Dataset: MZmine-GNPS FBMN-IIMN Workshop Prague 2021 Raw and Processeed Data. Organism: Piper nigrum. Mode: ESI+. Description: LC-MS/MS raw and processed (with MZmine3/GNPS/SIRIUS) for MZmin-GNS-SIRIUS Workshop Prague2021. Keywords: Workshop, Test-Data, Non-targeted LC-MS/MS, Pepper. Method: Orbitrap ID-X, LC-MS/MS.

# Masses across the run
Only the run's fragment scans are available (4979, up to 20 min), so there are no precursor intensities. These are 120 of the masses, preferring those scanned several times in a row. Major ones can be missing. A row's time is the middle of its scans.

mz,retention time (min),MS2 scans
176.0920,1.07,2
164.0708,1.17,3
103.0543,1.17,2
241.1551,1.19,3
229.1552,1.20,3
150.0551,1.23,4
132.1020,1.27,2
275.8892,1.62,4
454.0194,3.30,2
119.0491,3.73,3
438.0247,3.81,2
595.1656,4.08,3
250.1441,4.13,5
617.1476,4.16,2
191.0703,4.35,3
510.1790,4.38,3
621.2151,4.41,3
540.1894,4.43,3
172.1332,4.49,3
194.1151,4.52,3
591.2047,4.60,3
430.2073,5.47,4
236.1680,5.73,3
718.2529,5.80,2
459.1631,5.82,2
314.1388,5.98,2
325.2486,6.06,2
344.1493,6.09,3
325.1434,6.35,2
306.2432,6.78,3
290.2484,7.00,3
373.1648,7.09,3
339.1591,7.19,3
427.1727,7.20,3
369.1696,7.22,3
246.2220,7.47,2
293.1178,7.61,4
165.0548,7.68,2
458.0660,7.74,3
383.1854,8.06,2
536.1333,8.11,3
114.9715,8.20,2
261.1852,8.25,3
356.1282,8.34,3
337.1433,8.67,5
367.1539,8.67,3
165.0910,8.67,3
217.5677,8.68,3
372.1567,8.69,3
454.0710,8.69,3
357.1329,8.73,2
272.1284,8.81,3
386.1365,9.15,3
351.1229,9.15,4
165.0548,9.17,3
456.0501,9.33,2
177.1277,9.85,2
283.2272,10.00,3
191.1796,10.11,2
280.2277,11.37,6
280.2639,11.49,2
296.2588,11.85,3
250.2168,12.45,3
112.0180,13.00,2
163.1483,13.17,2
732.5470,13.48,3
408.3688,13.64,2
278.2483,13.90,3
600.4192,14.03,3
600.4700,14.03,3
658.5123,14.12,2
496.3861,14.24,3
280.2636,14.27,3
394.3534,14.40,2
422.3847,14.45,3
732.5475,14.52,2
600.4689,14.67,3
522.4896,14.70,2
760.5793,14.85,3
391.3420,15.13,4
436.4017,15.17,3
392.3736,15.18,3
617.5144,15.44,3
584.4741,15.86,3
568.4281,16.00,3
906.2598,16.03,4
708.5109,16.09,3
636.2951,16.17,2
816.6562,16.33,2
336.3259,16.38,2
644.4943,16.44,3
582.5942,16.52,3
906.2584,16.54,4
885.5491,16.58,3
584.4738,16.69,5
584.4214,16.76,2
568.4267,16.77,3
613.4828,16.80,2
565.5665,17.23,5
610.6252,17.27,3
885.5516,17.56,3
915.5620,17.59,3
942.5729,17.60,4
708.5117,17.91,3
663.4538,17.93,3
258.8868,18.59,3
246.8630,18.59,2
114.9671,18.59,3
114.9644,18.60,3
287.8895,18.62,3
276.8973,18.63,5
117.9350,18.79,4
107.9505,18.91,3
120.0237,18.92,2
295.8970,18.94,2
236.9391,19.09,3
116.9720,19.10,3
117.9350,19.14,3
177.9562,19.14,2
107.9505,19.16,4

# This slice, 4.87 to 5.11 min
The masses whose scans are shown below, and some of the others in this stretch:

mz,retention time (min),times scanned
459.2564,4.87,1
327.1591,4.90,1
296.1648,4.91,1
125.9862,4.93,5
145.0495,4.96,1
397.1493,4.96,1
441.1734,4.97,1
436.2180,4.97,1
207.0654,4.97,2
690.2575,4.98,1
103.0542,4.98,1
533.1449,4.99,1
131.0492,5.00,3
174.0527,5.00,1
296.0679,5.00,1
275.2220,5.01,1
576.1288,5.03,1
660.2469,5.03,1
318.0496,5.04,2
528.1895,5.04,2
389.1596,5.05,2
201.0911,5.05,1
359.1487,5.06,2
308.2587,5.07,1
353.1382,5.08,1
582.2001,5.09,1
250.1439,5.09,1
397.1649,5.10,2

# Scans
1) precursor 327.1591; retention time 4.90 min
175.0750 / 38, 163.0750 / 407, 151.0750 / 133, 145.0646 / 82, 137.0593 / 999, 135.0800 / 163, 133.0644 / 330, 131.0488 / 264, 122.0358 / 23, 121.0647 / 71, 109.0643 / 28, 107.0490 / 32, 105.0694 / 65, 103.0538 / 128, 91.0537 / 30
The ion is C20H23O4+. Estimated probability 1.00.
Peak formulas, by exact mass:
- 163.0750 C10H11O2+
- 151.0750 C9H11O2+
- 145.0646 C10H9O+
- 137.0593 C8H9O2+
- 135.0800 C9H11O+
- 133.0644 C9H9O+
- 131.0488 C9H7O+
- 121.0647 C8H9O+
- 105.0694 C8H9+
- 103.0538 C8H7+

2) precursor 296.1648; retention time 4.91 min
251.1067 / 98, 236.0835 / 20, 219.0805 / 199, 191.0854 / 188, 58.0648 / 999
C19H22NO2+; most likely C19H22NO2 as [M]+. No structure assigned. Estimated probability 0.98.
Peak formulas, by exact mass:
- 251.1067 C17H15O2+ (loss of C2H7N)
- 219.0805 C16H11O+
- 191.0854 C15H11+
- 58.0648 C3H8N+
Chance of each structure for C19H22NO2 [M]+:
- COc1ccc2c(c1O)-c1cccc3c1C(C2)[N+](C)(C)CC3: 14%
- COc1cc2c3c(c1O)-c1ccccc1CC3[N+](C)(C)CC2 (in silico): 12%
- Annonamine, COc1c(O)cc2c3c1-c1ccccc1CC3[N+](C)(C)CC2: 8%
- not listed: 66%

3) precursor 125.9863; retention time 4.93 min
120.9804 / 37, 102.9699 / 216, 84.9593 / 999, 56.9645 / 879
Probably not a sample metabolite as such: calcium adduct ion, CaC3H4NO2+. Estimated probability 0.65.

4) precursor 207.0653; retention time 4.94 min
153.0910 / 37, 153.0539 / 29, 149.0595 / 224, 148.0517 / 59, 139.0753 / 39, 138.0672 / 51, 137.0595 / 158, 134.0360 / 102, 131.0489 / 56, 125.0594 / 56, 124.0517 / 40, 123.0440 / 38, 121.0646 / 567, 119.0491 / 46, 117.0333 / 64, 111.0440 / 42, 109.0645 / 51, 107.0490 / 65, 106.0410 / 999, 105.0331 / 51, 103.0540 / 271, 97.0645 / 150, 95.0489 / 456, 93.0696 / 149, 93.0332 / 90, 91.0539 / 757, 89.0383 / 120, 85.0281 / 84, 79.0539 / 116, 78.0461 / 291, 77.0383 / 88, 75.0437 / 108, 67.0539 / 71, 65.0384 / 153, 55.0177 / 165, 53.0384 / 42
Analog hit: 5,7-Dimethoxyphthalide | COc1cc2c(c(OC)c1)C(=O)OC2 | [M+H]+ | delta +12.0000 | +C. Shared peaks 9, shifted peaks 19. Formula C11H10O4, [M+H]+. The formula is firmer than the structure.
Peak formulas, by exact mass:
- 149.0595 C9H9O2+ (loss of C2H2O2)
- 137.0595 C8H9O2+ (loss of C3H2O2)
- 134.0360 C8H6O2+•
- 131.0489 C9H7O+ (loss of C2H4O3)
- 123.0440 C7H7O2+ (loss of C4H4O2)
- 121.0646 C8H9O+ (loss of C3H2O3)
- 119.0491 C8H7O+ (loss of C3H4O3)
- 117.0333 C8H5O+ (loss of C3H6O3)
- 109.0645 C7H9O+ (loss of C4H2O3)
- 107.0490 C7H7O+
- 106.0410 C7H6O+•
- 105.0331 C7H5O+
- 103.0540 C8H7+
- 95.0489 C6H7O+
- 93.0696 C7H9+
- 91.0539 C7H7+
- 89.0383 C7H5+
- 79.0539 C6H7+
- 78.0461 C6H6+•
- 77.0383 C6H5+
- 67.0539 C5H7+
- 65.0384 C5H5+
- 55.0177 C3H3O+
- 53.0384 C4H5+

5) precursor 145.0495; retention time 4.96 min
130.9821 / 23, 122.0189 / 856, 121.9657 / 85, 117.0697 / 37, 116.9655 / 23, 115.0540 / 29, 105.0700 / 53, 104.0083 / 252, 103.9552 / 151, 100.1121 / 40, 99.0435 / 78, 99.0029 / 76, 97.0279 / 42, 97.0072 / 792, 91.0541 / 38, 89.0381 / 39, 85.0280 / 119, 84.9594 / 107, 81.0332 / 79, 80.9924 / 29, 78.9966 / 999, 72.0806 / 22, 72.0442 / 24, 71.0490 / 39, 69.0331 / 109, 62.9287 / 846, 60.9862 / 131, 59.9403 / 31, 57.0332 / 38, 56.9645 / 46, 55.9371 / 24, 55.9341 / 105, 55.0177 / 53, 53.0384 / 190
Tentative composition C6H9O4+. Some main peaks are unassigned, so the spectrum may be mixed.

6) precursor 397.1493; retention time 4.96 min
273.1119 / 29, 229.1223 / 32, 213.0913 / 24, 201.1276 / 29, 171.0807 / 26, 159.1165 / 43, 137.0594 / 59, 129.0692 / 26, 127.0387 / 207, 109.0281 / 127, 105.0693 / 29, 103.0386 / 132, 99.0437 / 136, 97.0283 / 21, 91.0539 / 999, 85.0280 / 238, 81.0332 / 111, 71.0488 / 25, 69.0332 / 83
The ion is C19H25O9+. Estimated probability 0.99.
Peak formulas, by exact mass:
- 159.1165 C12H15+
- 137.0594 C8H9O2+
- 127.0387 C6H7O3+
- 109.0281 C6H5O2+
- 103.0386 C4H7O3+
- 99.0437 C5H7O2+
- 91.0539 C7H7+
- 85.0280 C4H5O2+
- 81.0332 C5H5O+
- 69.0332 C4H5O+

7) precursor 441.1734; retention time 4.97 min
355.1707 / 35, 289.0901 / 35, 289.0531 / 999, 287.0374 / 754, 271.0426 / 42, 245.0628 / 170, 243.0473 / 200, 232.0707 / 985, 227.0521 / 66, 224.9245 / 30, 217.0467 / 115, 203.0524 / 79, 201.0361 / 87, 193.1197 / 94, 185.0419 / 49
C19H30NaO10+; most likely C19H30O10 as [M+Na]+. No structure assigned. Another ion of the same compound would help confirm this. Estimated probability 0.92.
Peak formulas, by exact mass:
- 289.0531 C9H14NaO9+
- 287.0374 C9H12NaO9+
- 271.0426 C9H12NaO8+
- 245.0628 C8H14NaO7+
- 243.0473 C8H12NaO7+
- 232.0707 C11H13NaO4+•
- 227.0521 C8H12NaO6+
- 217.0467 C10H10NaO4+
- 203.0524 C6H12NaO6+
- 201.0361 C6H10NaO6+
- 193.1197 C10H18NaO2+
- 185.0419 C6H10NaO5+

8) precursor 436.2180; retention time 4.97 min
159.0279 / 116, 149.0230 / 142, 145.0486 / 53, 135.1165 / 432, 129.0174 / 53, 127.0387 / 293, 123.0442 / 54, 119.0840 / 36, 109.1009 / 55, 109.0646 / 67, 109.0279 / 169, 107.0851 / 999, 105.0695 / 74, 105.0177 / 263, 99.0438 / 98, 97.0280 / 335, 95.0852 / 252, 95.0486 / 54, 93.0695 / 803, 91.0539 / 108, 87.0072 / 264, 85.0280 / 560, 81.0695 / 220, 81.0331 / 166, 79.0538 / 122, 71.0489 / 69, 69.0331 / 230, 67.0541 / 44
Elutes with scan 7, and the two masses fit one molecule, C19H30O10, as [M+Na]+ there and [M+NH4]+ here. That would make the ion C19H34NO10+.
Peak formulas, by exact mass:
- 159.0279 C6H7O5+
- 149.0230 C8H5O3+
- 145.0486 C6H9O4+
- 135.1165 C10H15+
- 129.0174 C5H5O4+
- 127.0387 C6H7O3+
- 123.0442 C7H7O2+
- 109.1009 C8H13+
- 109.0646 C7H9O+
- 109.0279 C6H5O2+
- 107.0851 C8H11+
- 105.0695 C8H9+
- 105.0177 C3H5O4+
- 99.0438 C5H7O2+
- 97.0280 C5H5O2+
- 95.0852 C7H11+
- 95.0486 C6H7O+
- 93.0695 C7H9+
- 91.0539 C7H7+
- 87.0072 C3H3O3+
- 85.0280 C4H5O2+
- 81.0695 C6H9+
- 81.0331 C5H5O+
- 79.0538 C6H7+
- 71.0489 C4H7O+
- 69.0331 C4H5O+
- 67.0541 C5H7+
Chance of each structure for C19H30O10 [M+NH4]+:
- CC(C)C1=CC(OC2OC(COC(=O)CC(=O)O)C(O)C(O)C2O)C(C)(O)CC1: 11%
- CC(C)C1=C(OC2OC(COC(=O)CC(=O)O)C(O)C(O)C2O)CC(C)(O)CC1: 4%
- not listed: 85%

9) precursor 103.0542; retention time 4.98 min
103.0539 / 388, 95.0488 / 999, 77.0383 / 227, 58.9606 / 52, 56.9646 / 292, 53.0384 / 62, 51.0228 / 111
The ion is C8H7+. Some main peaks are unassigned, so the spectrum may be mixed.

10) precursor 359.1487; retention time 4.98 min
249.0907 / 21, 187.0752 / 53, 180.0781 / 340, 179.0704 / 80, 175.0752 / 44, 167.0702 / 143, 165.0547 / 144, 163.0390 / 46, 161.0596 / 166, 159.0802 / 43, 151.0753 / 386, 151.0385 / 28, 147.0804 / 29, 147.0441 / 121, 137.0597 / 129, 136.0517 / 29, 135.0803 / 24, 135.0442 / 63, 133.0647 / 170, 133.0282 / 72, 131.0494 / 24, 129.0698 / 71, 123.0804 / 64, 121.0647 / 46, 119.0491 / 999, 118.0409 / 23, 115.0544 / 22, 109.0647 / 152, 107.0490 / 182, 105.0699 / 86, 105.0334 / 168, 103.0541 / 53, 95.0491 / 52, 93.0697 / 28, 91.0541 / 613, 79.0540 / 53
The ion is C20H23O6+. Estimated probability 0.98.
Peak formulas, by exact mass:
- 187.0752 C12H11O2+
- 180.0781 C10H12O3+•
- 179.0704 C10H11O3+
- 175.0752 C11H11O2+
- 167.0702 C9H11O3+
- 165.0547 C9H9O3+
- 163.0390 C9H7O3+
- 161.0596 C10H9O2+
- 159.0802 C11H11O+
- 151.0753 C9H11O2+
- 147.0441 C9H7O2+
- 137.0597 C8H9O2+
- 135.0442 C8H7O2+
- 133.0647 C9H9O+
- 133.0282 C8H5O2+
- 129.0698 C10H9+
- 123.0804 C8H11O+
- 121.0647 C8H9O+
- 119.0491 C8H7O+
- 109.0647 C7H9O+
- 107.0490 C7H7O+
- 105.0699 C8H9+
- 105.0334 C7H5O+
- 103.0541 C8H7+
- 95.0491 C6H7O+
- 91.0541 C7H7+
- 79.0540 C6H7+
Chance of each structure:
- COc1cc(C2Oc3cc(C=CCO)ccc3OC2C)cc(OC)c1O as [M+H]+ (in silico): 11%
- COc1cc(C(O)C(CO)Oc2ccc(C=CCO)cc2OC)ccc1O as [M+H-H2O]+: 9%
- not listed: 80%

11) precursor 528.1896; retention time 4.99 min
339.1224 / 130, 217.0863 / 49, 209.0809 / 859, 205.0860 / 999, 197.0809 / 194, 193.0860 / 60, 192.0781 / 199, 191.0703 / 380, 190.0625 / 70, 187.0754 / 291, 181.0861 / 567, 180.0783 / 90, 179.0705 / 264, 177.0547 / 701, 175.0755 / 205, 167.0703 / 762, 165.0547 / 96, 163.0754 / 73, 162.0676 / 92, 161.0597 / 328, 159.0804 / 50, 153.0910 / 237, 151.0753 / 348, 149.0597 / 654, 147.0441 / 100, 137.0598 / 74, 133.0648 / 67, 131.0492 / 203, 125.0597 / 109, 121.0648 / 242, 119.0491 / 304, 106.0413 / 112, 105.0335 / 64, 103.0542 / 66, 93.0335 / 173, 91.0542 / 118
Tentative composition C24H34NO10S+. Estimated probability 0.74.
Peak formulas, by exact mass:
- 217.0863 C13H13O3+
- 209.0809 C11H13O4+
- 205.0860 C12H13O3+
- 197.0809 C10H13O4+
- 193.0860 C11H13O3+
- 192.0781 C11H12O3+•
- 191.0703 C11H11O3+
- 187.0754 C12H11O2+
- 181.0861 C10H13O3+
- 179.0705 C10H11O3+
- 177.0547 C10H9O3+
- 175.0755 C11H11O2+
- 167.0703 C9H11O3+
- 165.0547 C9H9O3+
- 163.0754 C10H11O2+
- 161.0597 C10H9O2+
- 159.0804 C11H11O+
- 153.0910 C9H13O2+
- 151.0753 C9H11O2+
- 149.0597 C9H9O2+
- 147.0441 C9H7O2+
- 137.0598 C8H9O2+
- 133.0648 C9H9O+
- 131.0492 C9H7O+
- 125.0597 C7H9O2+
- 121.0648 C8H9O+
- 119.0491 C8H7O+
- 106.0413 C7H6O+•
- 105.0335 C7H5O+
- 103.0542 C8H7+
- 93.0335 C6H5O+
- 91.0542 C7H7+

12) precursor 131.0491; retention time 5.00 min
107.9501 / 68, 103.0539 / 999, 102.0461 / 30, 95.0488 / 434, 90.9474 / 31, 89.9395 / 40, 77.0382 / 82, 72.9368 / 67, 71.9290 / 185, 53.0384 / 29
The ion is C9H7O+. Estimated probability 1.00.
Peak formulas, by exact mass:
- 103.0539 C8H7+ (loss of CO)
- 77.0382 C6H5+ (loss of C3H2O)

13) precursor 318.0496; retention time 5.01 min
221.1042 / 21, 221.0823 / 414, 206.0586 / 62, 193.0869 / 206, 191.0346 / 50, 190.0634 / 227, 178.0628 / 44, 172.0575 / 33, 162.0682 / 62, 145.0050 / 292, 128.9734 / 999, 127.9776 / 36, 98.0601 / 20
Reads as metal adduct ion. Estimated probability 0.53.

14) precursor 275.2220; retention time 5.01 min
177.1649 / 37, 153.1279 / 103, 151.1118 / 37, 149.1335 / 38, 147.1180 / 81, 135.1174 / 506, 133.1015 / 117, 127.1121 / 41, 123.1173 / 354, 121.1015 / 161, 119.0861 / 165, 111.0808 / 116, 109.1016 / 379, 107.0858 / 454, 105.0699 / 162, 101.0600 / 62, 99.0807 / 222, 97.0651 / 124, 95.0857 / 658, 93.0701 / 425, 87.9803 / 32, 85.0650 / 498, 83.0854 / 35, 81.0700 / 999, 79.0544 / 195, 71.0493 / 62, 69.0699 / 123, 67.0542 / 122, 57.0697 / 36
C15H31O4+; most likely C15H30O4 as [M+H]+. No structure assigned. Estimated probability 0.96.
Peak formulas, by exact mass:
- 135.1174 C10H15+
- 133.1015 C10H13+
- 127.1121 C8H15O+
- 123.1173 C9H15+
- 121.1015 C9H13+
- 119.0861 C9H11+
- 111.0808 C7H11O+
- 109.1016 C8H13+
- 107.0858 C8H11+
- 105.0699 C8H9+
- 101.0600 C5H9O2+
- 99.0807 C6H11O+
- 97.0651 C6H9O+
- 95.0857 C7H11+
- 93.0701 C7H9+
- 85.0650 C5H9O+
- 81.0700 C6H9+
- 79.0544 C6H7+
- 71.0493 C4H7O+
- 69.0699 C5H9+
- 67.0542 C5H7+

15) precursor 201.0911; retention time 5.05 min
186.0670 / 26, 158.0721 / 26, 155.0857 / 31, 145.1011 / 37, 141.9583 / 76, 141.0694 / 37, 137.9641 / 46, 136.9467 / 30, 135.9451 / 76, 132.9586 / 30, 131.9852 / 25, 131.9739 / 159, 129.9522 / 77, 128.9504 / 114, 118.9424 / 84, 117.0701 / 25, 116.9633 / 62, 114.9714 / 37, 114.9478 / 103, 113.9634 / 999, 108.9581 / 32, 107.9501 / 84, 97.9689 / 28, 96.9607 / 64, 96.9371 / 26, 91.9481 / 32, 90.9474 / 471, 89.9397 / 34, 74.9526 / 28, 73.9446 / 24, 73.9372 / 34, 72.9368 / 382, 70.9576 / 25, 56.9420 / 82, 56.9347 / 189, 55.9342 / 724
The ion is C13H13O2+. Another ion of the same compound would help confirm this. Some main peaks are unassigned, so the spectrum may be mixed.

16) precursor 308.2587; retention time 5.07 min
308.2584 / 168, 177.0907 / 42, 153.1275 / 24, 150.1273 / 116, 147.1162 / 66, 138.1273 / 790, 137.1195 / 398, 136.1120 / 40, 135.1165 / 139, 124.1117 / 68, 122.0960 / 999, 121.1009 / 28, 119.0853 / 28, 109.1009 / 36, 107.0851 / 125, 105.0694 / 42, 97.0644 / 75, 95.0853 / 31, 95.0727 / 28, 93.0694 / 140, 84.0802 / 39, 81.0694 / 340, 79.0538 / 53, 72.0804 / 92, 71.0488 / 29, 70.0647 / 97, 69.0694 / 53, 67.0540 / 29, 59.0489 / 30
The ion is C19H34NO2+. Estimated probability 1.00.
Peak formulas, by exact mass:
- 308.2584 C19H34NO2+ (precursor)
- 150.1273 C10H16N+
- 147.1162 C11H15+
- 138.1273 C9H16N+
- 135.1165 C10H15+
- 124.1117 C8H14N+
- 122.0960 C8H12N+
- 107.0851 C8H11+
- 105.0694 C8H9+
- 97.0644 C6H9O+
- 93.0694 C7H9+
- 81.0694 C6H9+
- 79.0538 C6H7+
- 72.0804 C4H10N+
- 70.0647 C4H8N+
- 69.0694 C5H9+

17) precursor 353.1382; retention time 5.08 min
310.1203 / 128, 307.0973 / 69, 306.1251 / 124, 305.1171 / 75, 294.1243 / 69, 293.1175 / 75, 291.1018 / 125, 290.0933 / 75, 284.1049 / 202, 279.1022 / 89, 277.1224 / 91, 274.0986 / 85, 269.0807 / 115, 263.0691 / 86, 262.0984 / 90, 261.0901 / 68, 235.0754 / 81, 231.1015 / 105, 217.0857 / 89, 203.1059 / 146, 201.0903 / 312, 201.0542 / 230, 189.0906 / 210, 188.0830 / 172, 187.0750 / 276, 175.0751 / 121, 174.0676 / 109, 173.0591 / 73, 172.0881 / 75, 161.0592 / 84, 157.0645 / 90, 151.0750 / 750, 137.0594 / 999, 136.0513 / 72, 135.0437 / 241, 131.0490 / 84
The ion is C21H21O5+. Estimated probability 1.00.
Peak formulas, by exact mass:
- 310.1203 C19H18O4+•
- 306.1251 C20H18O3+•
- 305.1171 C20H17O3+ (loss of CH4O2)
- 293.1175 C19H17O3+ (loss of C2H4O2)
- 291.1018 C19H15O3+ (loss of C2H6O2)
- 277.1224 C19H17O2+ (loss of C2H4O3)
- 269.0807 C16H13O4+ (loss of C5H8O)
- 263.0691 C17H11O3+ (loss of C4H10O2)
- 261.0901 C18H13O2+ (loss of C3H8O3)
- 235.0754 C16H11O2+
- 231.1015 C14H15O3+
- 217.0857 C13H13O3+
- 203.1059 C13H15O2+
- 201.0903 C13H13O2+
- 201.0542 C12H9O3+
- 189.0906 C12H13O2+
- 188.0830 C12H12O2+•
- 187.0750 C12H11O2+
- 175.0751 C11H11O2+
- 174.0676 C11H10O2+•
- 173.0591 C11H9O2+
- 161.0592 C10H9O2+
- 157.0645 C11H9O+
- 151.0750 C9H11O2+
- 137.0594 C8H9O2+
- 135.0437 C8H7O2+
- 131.0490 C9H7O+

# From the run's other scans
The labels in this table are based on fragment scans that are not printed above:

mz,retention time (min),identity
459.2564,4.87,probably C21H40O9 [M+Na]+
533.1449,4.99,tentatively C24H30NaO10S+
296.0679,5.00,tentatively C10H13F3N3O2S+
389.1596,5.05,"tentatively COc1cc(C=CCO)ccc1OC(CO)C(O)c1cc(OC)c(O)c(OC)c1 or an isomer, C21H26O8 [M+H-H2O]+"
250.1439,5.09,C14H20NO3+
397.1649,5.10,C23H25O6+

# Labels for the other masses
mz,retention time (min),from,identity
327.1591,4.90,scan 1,C20H23O4+
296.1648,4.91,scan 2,probably C19H22NO2 [M]+
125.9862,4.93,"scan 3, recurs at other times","probably a calcium adduct ion (perhaps background, or a peak's tail)"
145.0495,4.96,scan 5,tentatively C6H9O4+ (the spectrum may be mixed)
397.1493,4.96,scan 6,C19H25O9+
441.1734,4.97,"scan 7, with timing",probably [M+Na]+ of the molecule that gives 436.2180 (C19H30O10)
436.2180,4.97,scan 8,probably C19H30O10 [M+NH4]+
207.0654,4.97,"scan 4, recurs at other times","probably C11H10O4 [M+H]+ (perhaps background, or a peak's tail)"
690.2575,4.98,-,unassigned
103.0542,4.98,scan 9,probably C8H7+ (the spectrum may be mixed)
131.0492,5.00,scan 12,C9H7O+
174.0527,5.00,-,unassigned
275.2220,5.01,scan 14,probably C15H30O4 [M+H]+
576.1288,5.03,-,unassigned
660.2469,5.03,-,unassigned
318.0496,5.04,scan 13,probably a metal adduct ion
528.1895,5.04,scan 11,tentatively C24H34NO10S+
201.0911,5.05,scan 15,probably C13H13O2+ (the spectrum may be mixed)
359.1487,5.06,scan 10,C20H23O6+
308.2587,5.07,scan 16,C19H34NO2+
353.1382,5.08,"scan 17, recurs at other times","C21H21O5+ (perhaps background, or a peak's tail)"
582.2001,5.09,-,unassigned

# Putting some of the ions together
- At 4.97 min, 2 masses probably come from one molecule, C19H30O10: 436.2180 [M+NH4]+ and 441.1734 [M+Na]+.